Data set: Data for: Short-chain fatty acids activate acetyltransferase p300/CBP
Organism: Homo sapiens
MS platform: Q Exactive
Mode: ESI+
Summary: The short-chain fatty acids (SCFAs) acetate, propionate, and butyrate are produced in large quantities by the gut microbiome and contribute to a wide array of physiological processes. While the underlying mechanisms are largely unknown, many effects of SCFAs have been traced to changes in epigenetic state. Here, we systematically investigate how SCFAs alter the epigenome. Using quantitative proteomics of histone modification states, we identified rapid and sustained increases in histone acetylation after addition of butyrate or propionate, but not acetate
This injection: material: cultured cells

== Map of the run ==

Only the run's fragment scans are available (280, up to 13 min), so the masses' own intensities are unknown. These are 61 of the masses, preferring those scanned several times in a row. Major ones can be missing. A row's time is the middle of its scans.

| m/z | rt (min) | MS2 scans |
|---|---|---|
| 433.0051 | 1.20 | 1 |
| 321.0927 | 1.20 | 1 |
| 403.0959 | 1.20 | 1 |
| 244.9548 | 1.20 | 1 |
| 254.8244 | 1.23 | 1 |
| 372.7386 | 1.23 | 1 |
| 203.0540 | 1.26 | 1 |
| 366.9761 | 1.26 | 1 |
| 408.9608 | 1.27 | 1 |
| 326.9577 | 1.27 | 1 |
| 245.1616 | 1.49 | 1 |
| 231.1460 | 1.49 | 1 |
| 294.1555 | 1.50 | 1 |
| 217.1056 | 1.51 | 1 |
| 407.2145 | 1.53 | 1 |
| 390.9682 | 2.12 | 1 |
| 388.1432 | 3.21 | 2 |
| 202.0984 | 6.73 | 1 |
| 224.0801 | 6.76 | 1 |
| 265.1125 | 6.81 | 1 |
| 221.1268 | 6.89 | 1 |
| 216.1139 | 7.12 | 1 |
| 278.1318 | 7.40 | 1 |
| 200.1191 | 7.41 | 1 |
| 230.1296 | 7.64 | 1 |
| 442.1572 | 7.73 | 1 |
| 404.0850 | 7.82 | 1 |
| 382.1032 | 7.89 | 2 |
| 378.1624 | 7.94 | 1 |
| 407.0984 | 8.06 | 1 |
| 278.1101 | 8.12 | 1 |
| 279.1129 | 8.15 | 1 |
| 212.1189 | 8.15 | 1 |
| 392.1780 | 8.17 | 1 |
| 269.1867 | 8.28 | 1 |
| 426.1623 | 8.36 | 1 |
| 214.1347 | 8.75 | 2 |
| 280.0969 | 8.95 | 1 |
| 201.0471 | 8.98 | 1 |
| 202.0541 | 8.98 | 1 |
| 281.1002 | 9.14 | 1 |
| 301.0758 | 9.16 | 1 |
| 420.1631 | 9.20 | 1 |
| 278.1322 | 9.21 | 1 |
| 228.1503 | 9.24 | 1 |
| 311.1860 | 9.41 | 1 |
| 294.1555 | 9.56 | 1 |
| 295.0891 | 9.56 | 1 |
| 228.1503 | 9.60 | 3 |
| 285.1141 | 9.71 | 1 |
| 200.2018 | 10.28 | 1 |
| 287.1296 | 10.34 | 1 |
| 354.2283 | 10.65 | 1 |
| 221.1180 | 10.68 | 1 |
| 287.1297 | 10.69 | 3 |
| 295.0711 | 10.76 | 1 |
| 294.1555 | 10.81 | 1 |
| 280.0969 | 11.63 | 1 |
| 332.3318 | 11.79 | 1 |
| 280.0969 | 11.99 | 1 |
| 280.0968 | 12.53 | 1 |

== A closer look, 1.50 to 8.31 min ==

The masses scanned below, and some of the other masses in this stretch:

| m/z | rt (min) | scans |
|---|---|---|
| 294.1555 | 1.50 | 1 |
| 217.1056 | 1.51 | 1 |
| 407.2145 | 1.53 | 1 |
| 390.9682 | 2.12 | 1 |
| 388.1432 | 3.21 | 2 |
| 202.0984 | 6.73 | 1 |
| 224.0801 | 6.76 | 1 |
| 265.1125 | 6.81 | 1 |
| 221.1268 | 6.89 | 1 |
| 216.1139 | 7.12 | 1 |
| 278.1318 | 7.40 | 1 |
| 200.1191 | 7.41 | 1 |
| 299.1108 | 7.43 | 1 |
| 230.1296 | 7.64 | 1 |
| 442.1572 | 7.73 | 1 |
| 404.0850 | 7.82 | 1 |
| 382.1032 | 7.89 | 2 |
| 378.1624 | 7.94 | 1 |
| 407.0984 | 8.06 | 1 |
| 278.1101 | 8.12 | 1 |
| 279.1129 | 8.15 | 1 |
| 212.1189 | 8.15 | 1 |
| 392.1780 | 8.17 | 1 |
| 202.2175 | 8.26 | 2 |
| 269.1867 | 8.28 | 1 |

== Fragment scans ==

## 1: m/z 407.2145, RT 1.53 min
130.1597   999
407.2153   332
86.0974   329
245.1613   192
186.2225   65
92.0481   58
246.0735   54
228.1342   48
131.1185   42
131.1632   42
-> Precursor loses C6H10O5 to 245.1613. Fragments with one fitting formula: 130.1597 C8H20N+.

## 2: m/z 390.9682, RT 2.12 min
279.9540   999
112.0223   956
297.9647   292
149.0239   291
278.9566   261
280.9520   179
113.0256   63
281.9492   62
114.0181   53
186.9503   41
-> Reads as inorganic or metal-containing ion.

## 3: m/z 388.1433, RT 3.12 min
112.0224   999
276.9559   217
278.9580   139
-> Ranked ion formulas (unconfirmed): C17H26NO7S+ 0.15.

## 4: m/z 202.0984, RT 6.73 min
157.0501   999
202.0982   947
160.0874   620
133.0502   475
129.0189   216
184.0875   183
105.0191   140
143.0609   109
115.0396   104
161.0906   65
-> Precursor loses H2O to 184.0875, C2H2O to 160.0874. Fragments with one fitting formula: 160.0874 C9H10N3+, 143.0609 C9H7N2+.

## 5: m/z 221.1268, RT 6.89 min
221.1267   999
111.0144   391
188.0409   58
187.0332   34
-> Ion formula C10H18N2NaO2+; adduct and structure open. This ion alone may not settle the call.

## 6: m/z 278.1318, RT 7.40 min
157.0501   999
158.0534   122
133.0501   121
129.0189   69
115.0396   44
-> Likely Triethyl citrate, CCOC(=O)CC(O)(CC(=O)OCC)C(=O)OCC (C12H20O7, [M+H]+). What was isolated is the M+1 isotope of that ion.

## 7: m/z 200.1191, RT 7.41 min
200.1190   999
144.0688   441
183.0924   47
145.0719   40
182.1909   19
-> Precursor loses NH3 to 183.0924. Tentatively N-(propan-2-ylideneamino)quinolin-2-amine, CC(C)=NNc1ccc2ccccc2n1 (C12H13N3, [M+H]+). Likely class: Quinolines and derivatives.
Possible structures for C12H13N3 [M+H]+ (probability):
- N-(propan-2-ylideneamino)quinolin-2-amine, CC(C)=NNc1ccc2ccccc2n1: 0.61
- N-(propan-2-ylideneamino)quinolin-8-amine, CC(C)=NNc1cccc2cccnc12: 0.11
- something else: 0.28

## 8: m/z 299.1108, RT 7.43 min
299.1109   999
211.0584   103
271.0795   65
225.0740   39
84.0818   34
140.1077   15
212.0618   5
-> Precursor loses C2H4 to 271.0795. Fragments with one fitting formula: 140.1077 C8H14NO+.

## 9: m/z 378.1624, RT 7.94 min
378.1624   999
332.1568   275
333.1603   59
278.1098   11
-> Precursor loses CH2O2 to 332.1568. Fragment formulas: 332.1568 C21H19FN3+, 278.1098 C17H13FN3+. Tentative composition C22H21FN3O2+.

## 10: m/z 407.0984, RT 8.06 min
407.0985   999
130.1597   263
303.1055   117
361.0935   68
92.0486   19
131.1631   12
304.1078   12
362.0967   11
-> Precursor loses CH2O2 to 361.0935. Fragments with one fitting formula: 130.1597 C8H20N+.

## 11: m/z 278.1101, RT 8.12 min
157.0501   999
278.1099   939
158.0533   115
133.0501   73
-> Fragments with one fitting formula: 133.0501 C5H9O4+.

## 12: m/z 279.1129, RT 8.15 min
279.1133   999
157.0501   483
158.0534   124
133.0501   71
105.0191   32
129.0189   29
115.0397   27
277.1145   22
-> Fragments with one fitting formula: 133.0501 C5H9O4+, 129.0189 C5H5O4+, 115.0397 C5H7O3+, 105.0191 C3H5O4+. Ranked ion formulas (unconfirmed): C9H19N4O4S+ 0.15.

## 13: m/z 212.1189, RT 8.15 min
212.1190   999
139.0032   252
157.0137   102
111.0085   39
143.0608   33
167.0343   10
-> Fragments with one fitting formula: 143.0608 C9H7N2+.

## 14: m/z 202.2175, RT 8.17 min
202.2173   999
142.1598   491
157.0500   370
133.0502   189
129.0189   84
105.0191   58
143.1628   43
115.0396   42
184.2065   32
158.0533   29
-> Likely formula C12H27NO ([M+H]+, ion C12H28NO+).

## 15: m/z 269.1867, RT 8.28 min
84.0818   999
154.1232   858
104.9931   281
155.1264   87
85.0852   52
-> Fragments: 154.1232 C9H16NO+, 84.0818 C5H10N+. Tentative composition C14H25N2O3+.

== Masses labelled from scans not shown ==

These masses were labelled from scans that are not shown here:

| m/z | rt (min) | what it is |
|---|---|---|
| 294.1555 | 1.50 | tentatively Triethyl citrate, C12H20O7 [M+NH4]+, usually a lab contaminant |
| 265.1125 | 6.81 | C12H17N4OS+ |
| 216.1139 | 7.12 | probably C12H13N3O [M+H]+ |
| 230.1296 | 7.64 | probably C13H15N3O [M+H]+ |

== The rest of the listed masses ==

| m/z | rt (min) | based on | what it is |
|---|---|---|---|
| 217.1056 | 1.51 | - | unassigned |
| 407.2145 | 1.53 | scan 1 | unassigned |
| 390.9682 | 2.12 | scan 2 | probably an inorganic or metal-containing ion |
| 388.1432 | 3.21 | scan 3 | unassigned |
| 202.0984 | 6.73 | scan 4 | unassigned |
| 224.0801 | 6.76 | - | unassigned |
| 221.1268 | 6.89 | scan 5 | probably C10H18N2NaO2+ |
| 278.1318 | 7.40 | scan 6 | perhaps an isotope peak of C12H21O7+ |
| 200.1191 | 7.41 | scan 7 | tentatively N-(propan-2-ylideneamino)quinolin-2-amine, C12H13N3 [M+H]+ |
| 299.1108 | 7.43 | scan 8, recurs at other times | unassigned (perhaps background, or a peak's tail) |
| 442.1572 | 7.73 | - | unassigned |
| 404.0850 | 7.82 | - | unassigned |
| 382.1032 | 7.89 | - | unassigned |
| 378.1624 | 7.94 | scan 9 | tentatively C22H21FN3O2+ |
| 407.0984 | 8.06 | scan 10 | unassigned |
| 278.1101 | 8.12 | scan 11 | unassigned |
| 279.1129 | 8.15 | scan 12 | unassigned |
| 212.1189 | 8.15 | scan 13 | unassigned |
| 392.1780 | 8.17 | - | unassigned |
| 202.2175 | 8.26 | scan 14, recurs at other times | probably C12H27NO [M+H]+ (perhaps background, or a peak's tail) |
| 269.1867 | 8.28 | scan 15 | tentatively C14H25N2O3+ |